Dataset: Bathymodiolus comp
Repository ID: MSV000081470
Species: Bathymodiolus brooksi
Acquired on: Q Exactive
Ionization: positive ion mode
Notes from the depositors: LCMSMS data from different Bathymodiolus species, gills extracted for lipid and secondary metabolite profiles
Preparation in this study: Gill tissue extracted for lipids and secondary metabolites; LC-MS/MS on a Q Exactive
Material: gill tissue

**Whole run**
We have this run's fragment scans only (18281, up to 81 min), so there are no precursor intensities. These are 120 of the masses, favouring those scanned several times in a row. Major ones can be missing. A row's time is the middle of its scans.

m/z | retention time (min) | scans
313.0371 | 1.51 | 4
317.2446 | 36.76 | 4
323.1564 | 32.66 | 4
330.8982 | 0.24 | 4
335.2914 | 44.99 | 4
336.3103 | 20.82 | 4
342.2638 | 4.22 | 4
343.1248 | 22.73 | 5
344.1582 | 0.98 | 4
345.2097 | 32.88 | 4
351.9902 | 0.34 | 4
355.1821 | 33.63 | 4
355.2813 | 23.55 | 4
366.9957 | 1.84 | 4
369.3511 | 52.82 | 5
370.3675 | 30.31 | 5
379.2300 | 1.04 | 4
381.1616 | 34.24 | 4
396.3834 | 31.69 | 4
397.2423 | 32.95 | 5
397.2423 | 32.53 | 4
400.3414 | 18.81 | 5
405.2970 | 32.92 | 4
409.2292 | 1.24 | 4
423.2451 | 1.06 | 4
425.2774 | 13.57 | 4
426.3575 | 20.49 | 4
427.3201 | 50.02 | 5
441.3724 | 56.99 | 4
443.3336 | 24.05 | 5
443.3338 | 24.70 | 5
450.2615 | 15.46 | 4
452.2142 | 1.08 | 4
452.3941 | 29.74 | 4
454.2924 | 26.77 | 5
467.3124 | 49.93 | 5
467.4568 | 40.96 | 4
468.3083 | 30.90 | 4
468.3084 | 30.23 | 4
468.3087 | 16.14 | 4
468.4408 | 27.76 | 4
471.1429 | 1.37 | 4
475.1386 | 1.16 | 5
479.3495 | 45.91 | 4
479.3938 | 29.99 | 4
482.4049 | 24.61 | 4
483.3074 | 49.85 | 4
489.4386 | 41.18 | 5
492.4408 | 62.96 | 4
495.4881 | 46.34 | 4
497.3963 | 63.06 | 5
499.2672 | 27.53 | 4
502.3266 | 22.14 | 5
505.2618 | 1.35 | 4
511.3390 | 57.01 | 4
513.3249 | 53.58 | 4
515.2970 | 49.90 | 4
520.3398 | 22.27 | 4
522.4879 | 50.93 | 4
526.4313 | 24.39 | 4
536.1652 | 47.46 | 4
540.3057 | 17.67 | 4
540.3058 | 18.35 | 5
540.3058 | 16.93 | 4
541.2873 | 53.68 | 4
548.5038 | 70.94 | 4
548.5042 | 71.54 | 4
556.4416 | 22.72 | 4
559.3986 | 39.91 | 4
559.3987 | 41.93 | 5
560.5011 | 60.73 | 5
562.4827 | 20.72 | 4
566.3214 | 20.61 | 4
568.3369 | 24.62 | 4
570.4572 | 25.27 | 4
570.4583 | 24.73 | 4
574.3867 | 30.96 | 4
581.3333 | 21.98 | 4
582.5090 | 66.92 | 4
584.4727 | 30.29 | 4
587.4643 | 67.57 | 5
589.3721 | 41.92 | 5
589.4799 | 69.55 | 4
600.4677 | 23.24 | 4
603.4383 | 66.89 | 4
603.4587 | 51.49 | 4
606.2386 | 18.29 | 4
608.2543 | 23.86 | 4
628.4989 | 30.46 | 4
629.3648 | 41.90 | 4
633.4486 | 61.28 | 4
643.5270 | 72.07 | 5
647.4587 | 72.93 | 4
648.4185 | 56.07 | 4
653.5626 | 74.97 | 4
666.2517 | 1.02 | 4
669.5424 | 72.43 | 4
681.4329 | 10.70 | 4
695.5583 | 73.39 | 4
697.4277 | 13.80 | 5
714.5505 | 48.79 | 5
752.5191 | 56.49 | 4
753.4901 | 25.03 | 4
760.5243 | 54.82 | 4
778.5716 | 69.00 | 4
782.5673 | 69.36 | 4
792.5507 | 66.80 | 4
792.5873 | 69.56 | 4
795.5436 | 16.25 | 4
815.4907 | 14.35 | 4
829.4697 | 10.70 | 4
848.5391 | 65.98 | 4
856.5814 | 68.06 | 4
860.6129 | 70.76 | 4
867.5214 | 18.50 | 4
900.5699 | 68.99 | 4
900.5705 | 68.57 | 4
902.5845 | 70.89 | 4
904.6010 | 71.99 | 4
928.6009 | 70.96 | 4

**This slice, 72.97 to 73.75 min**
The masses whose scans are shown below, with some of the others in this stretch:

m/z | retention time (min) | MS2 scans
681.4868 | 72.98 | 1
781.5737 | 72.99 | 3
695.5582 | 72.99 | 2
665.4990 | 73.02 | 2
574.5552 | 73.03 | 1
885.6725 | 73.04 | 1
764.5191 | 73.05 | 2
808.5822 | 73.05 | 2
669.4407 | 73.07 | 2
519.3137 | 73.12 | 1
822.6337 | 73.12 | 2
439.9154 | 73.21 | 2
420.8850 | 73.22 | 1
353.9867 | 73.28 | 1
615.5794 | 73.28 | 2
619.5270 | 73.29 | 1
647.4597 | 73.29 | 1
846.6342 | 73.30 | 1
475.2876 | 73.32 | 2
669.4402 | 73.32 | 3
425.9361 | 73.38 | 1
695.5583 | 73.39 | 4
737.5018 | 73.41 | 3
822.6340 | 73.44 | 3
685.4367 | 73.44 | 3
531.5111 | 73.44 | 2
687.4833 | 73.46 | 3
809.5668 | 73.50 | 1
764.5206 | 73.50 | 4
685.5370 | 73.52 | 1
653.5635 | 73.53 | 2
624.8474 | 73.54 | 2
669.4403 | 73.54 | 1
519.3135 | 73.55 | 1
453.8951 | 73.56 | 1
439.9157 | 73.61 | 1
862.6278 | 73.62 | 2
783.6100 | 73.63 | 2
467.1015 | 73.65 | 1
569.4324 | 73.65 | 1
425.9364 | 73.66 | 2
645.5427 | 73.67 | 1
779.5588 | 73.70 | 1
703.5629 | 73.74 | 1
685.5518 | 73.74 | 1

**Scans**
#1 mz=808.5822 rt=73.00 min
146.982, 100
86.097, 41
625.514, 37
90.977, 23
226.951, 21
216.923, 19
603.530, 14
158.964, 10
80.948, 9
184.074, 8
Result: Likely formula C44H84NO8P ([M+Na]+, ion C44H84NNaO8P+). (p = 0.77). Class: Glycerophospholipids.
Peaks:
  146.982 C2H5NaO4P+
  86.097 C5H12N+

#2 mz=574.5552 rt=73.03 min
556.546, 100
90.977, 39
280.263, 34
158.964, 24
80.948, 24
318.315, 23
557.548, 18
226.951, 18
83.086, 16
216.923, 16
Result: Ion formula probably C38H72NO2+. (p = 0.81).
Peaks:
  556.546 C38H70NO+ (loss of H2O)
  280.263 C18H34NO+
  83.086 C6H11+

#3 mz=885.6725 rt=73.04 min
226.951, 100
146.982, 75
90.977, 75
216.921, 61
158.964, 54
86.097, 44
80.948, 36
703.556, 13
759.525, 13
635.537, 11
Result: Low-mass fragments fit 86.097 C5H12N+. Commonly read as 86.097 (leucine or isoleucine immonium), though other structures fit. Formula: undetermined. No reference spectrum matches.

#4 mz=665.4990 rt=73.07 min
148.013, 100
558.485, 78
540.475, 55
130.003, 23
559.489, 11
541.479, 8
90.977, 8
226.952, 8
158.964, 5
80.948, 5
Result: Likely formula C36H71N2O5P ([M+Na]+, ion C36H71N2NaO5P+). Another ion of the same compound would help confirm this. (p = 0.71).
Peaks:
  540.475 C34H63NNaO2+
  148.013 C2H8NNaO3P+

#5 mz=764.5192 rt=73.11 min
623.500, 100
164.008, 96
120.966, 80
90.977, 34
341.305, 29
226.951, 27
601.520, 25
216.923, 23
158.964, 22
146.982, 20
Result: Ion formula probably C41H76NNaO8P+.

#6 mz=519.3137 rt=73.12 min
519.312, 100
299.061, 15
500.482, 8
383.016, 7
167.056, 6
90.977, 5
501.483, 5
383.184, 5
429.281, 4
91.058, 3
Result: Formula: undetermined. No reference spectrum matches.

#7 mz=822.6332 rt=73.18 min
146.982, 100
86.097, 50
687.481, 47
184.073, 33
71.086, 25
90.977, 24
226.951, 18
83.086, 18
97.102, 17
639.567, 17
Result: Ion formula probably C46H90NNaO7P+. (p = 0.76). Class: Glycerophospholipids.
Peaks:
  146.982 C2H5NaO4P+
  97.102 C7H13+
  86.097 C5H12N+
  83.086 C6H11+
  71.086 C5H11+

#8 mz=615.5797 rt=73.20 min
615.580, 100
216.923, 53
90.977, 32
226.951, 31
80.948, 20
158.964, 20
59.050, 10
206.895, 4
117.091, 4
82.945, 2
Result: Reads as inorganic or metal-containing ion. (p = 0.80)

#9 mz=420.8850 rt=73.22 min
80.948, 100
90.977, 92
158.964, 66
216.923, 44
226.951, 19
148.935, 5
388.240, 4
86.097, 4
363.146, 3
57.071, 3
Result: Reads as inorganic or metal-containing ion. (p = 0.80)

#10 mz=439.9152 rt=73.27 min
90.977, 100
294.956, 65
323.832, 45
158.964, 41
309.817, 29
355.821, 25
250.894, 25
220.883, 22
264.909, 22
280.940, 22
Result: Reads as inorganic or metal-containing ion. (p = 0.80)

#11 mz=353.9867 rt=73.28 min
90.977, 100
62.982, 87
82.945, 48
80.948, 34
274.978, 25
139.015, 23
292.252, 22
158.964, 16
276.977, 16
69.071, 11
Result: Reads as inorganic or metal-containing ion. (p = 0.80)

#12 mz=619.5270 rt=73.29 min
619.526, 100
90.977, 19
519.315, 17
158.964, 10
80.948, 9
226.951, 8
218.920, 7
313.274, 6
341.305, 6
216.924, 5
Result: Reads as inorganic or metal-containing ion. (p = 0.80)

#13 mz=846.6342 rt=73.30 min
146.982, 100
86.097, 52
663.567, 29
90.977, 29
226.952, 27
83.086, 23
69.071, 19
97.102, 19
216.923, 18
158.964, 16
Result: Ion formula probably C48H90NNaO7P+. This spectrum alone may not be enough to confirm it. (p = 0.77).
Peaks:
  146.982 C2H5NaO4P+
  97.102 C7H13+
  86.097 C5H12N+
  83.086 C6H11+
  69.071 C5H9+

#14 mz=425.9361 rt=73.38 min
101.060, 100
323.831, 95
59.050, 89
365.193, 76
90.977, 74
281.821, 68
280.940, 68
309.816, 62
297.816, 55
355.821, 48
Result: Reads as inorganic or metal-containing ion. (p = 0.80)

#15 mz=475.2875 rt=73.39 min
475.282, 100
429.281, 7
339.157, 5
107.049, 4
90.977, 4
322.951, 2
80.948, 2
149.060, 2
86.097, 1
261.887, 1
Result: Low-mass fragments fit 107.049 C7H7O+, 86.097 C5H12N+. Commonly read as 86.097 (leucine or isoleucine immonium), though other structures fit. Formula: undetermined. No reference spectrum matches.

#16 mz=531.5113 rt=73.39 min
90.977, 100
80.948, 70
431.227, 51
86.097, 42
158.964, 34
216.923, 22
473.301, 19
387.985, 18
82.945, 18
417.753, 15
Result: Reads as inorganic or metal-containing ion. (p = 0.80)

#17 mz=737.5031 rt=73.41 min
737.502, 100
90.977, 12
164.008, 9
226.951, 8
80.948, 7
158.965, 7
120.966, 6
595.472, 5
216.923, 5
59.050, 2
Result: Formula: undetermined. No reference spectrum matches.

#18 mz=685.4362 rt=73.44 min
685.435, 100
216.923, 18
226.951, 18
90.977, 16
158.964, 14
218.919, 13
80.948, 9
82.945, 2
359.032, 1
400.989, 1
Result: Formula: undetermined. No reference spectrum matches.

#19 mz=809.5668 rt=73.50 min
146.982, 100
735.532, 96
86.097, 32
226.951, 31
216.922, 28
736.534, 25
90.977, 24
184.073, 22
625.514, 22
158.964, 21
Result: Low-mass fragments fit 86.097 C5H12N+. Formula: undetermined. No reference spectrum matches.

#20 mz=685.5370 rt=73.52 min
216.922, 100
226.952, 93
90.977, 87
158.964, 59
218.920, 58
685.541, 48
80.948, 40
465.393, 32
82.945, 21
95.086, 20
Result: Ion formula probably C41H74NaO6+.

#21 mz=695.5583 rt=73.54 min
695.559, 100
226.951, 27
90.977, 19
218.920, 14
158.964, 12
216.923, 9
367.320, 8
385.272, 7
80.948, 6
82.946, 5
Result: Reads as inorganic or metal-containing ion. (p = 0.80)

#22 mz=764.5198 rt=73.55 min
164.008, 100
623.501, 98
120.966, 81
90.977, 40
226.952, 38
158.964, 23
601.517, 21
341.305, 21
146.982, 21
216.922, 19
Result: Likely formula C41H76NO8P ([M+Na]+, ion C41H76NNaO8P+).

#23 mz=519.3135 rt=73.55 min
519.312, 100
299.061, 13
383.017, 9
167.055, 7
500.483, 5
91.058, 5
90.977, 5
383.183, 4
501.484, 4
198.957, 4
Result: Formula: undetermined. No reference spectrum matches.

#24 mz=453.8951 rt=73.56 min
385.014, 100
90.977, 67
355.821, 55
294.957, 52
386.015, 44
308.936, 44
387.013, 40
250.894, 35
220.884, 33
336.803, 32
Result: Reads as inorganic or metal-containing ion. (p = 0.80)

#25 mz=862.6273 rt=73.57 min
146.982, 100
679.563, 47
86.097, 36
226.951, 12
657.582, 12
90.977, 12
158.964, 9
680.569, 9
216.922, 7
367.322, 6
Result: Ion formula probably C48H90NNaO8P+. (p = 0.64).
Peaks:
  367.322 C23H43O3+
  146.982 C2H5NaO4P+
  86.097 C5H12N+

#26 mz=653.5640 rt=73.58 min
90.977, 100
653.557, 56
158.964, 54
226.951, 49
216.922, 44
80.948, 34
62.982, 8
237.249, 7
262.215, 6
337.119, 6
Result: Reads as inorganic or metal-containing ion. (p = 0.80)

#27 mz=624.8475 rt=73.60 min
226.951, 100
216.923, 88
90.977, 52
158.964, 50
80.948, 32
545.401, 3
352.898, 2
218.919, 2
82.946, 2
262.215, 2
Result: Reads as inorganic or metal-containing ion. (p = 0.80)

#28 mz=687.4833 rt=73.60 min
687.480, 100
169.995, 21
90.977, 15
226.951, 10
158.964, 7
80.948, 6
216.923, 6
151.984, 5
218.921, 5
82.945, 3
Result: Formula: undetermined. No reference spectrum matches.

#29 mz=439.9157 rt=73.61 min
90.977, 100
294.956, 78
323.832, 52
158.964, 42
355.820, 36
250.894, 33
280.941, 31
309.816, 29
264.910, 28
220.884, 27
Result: Reads as inorganic or metal-containing ion. (p = 0.80)

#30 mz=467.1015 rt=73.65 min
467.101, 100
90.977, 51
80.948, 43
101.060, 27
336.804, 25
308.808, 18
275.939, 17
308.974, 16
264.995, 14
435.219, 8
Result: Reads as inorganic or metal-containing ion. (p = 0.80)

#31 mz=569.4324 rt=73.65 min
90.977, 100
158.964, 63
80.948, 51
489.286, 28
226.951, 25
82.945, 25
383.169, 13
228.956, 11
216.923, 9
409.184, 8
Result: Formula: undetermined. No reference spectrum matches.

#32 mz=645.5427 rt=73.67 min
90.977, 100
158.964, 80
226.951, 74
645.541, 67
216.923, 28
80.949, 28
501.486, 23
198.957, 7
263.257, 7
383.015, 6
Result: Reads as inorganic or metal-containing ion. (p = 0.80)

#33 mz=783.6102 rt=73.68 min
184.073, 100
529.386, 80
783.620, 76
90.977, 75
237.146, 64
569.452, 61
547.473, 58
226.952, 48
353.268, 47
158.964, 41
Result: Formula: undetermined. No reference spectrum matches.

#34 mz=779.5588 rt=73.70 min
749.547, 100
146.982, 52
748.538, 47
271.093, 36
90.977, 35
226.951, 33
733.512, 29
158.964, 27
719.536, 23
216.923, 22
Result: Formula: undetermined. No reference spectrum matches.

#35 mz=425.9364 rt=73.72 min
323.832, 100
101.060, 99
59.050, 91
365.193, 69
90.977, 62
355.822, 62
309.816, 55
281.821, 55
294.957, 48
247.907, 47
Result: Reads as inorganic or metal-containing ion. (p = 0.80)

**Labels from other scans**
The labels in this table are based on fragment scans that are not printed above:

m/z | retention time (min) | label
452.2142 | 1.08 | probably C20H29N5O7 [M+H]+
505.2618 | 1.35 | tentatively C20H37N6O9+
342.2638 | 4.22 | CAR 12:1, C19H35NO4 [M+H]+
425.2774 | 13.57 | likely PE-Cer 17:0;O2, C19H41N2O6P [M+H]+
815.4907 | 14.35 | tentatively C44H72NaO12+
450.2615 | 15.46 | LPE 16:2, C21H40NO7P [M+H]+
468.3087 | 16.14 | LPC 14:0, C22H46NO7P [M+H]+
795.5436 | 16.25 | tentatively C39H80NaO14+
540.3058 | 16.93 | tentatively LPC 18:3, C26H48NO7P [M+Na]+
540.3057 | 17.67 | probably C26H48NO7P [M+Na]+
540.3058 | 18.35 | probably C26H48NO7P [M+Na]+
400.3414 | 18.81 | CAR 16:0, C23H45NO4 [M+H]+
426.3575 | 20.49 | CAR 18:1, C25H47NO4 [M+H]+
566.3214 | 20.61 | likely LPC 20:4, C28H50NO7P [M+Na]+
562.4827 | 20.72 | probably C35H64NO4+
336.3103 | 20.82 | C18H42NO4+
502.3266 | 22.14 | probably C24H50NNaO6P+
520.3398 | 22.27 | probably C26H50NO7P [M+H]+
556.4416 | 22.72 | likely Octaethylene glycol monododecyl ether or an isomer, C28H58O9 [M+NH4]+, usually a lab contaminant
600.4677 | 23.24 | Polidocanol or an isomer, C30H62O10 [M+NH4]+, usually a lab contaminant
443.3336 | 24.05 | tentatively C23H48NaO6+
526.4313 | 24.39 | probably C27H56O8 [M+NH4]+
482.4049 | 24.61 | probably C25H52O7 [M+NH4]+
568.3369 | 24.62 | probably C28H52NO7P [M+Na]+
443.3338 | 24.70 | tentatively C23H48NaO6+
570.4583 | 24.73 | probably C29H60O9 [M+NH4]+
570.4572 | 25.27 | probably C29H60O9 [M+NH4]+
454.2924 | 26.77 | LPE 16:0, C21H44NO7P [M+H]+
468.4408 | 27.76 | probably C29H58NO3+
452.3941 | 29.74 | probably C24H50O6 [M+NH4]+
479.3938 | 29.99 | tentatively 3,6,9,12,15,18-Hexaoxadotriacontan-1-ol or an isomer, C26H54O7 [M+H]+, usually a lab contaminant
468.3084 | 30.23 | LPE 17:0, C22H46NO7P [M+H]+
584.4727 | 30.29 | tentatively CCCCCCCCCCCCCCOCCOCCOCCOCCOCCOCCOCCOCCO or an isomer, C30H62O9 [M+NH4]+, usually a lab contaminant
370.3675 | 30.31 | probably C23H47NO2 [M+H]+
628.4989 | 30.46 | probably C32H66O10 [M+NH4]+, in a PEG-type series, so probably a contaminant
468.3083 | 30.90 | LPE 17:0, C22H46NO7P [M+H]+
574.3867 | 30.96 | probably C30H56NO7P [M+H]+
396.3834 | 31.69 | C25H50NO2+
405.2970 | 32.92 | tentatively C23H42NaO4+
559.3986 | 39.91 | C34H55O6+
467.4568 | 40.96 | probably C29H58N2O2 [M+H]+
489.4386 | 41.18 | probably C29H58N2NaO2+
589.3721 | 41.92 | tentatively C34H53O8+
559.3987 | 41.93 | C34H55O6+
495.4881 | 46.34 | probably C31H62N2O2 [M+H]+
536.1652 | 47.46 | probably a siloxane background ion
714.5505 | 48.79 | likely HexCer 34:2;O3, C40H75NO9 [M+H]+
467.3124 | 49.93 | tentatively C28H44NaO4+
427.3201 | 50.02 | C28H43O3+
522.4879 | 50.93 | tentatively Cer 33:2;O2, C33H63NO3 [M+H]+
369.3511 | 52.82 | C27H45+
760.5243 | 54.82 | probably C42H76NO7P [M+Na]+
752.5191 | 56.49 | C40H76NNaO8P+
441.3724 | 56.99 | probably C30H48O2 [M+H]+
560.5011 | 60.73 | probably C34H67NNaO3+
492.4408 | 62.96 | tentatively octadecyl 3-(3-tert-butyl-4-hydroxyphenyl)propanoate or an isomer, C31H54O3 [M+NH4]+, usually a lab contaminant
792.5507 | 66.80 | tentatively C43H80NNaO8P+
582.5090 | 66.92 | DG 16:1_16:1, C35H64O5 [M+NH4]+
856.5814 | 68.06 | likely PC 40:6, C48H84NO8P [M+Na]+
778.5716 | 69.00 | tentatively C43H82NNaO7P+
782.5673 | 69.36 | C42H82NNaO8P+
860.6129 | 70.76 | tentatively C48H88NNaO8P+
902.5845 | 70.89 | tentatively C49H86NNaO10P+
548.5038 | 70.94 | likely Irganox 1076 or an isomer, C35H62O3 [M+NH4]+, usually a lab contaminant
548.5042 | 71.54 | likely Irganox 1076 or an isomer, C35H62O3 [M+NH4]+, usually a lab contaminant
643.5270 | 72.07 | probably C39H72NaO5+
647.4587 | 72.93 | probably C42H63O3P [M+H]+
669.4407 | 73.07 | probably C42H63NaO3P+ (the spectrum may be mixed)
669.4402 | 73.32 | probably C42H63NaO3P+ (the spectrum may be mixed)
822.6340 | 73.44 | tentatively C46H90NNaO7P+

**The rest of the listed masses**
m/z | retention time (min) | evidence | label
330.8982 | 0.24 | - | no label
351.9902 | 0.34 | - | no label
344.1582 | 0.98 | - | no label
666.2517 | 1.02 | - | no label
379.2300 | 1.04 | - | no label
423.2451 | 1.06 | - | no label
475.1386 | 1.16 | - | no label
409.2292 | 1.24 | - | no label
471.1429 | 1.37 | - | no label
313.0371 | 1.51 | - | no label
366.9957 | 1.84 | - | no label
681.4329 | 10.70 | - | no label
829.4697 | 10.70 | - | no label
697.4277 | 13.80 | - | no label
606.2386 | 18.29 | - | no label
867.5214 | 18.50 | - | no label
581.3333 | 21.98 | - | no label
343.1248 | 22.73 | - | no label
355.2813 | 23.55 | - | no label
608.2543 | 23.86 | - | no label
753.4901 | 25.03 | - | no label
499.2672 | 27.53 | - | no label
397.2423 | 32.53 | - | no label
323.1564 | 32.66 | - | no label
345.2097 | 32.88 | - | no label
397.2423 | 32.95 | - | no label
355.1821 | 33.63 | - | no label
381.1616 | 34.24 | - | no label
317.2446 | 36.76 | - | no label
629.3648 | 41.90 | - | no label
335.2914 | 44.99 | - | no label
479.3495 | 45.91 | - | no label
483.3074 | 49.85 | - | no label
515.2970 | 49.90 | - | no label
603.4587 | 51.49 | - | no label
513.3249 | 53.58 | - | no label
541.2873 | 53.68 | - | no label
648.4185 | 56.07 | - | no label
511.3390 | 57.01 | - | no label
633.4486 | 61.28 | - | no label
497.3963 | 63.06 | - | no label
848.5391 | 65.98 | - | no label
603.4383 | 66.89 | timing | probably [M+K]+ of the molecule that gives 582.5090 (DG 16:1_16:1)
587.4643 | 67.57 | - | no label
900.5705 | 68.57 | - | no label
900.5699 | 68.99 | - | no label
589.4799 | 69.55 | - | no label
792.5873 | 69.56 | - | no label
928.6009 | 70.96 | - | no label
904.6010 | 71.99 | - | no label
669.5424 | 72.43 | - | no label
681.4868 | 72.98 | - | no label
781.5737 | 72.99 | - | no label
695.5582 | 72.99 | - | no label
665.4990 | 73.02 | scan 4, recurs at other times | probably C36H71N2O5P [M+Na]+ (perhaps background, or a peak's tail)
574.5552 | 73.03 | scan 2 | tentatively C38H72NO2+
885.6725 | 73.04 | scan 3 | no label
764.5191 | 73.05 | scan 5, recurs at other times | tentatively C41H76NNaO8P+ (perhaps background, or a peak's tail)
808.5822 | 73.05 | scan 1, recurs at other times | probably C44H84NO8P [M+Na]+ (perhaps background, or a peak's tail)
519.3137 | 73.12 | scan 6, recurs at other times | no label (perhaps background, or a peak's tail)
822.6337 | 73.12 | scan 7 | tentatively C46H90NNaO7P+
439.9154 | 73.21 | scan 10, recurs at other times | probably an inorganic or metal-containing ion (perhaps background, or a peak's tail)
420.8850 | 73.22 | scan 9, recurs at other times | probably an inorganic or metal-containing ion (perhaps background, or a peak's tail)
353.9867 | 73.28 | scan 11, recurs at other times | probably an inorganic or metal-containing ion (perhaps background, or a peak's tail)
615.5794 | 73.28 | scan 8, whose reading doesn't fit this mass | no label
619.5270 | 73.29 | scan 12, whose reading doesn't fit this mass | no label
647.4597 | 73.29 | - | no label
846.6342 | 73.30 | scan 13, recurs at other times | tentatively C48H90NNaO7P+ (perhaps background, or a peak's tail)
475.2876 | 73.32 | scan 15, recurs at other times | no label (perhaps background, or a peak's tail)
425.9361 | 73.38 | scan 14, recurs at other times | probably an inorganic or metal-containing ion (perhaps background, or a peak's tail)
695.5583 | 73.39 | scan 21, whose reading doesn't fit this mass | no label
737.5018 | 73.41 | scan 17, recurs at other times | no label (perhaps background, or a peak's tail)
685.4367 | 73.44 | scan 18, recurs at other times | no label (perhaps background, or a peak's tail)
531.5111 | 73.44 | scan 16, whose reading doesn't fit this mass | no label
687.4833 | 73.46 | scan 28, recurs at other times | no label (perhaps background, or a peak's tail)
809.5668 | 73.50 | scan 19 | no label
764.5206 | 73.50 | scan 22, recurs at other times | probably C41H76NO8P [M+Na]+ (perhaps background, or a peak's tail)
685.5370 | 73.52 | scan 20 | tentatively C41H74NaO6+
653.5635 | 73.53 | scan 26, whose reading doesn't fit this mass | no label
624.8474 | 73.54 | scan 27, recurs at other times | probably an inorganic or metal-containing ion (perhaps background, or a peak's tail)
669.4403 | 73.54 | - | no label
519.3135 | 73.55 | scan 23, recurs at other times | no label (perhaps background, or a peak's tail)
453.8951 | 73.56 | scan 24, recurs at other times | probably an inorganic or metal-containing ion (perhaps background, or a peak's tail)
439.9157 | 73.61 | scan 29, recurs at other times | probably an inorganic or metal-containing ion (perhaps background, or a peak's tail)
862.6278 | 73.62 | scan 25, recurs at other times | tentatively C48H90NNaO8P+ (perhaps background, or a peak's tail)
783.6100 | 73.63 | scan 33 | no label
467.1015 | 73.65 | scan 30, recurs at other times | probably an inorganic or metal-containing ion (perhaps background, or a peak's tail)
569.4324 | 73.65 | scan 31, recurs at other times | no label (perhaps background, or a peak's tail)
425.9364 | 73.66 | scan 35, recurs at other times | probably an inorganic or metal-containing ion (perhaps background, or a peak's tail)
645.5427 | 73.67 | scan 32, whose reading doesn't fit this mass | no label
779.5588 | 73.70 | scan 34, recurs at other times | no label (perhaps background, or a peak's tail)
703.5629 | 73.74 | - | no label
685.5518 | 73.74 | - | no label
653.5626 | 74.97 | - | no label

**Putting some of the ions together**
- At 66.92 min, 2 masses probably come from one molecule, DG 16:1_16:1 (C35H64O5): 582.5090 [M+NH4]+ and 603.4383 [M+K]+.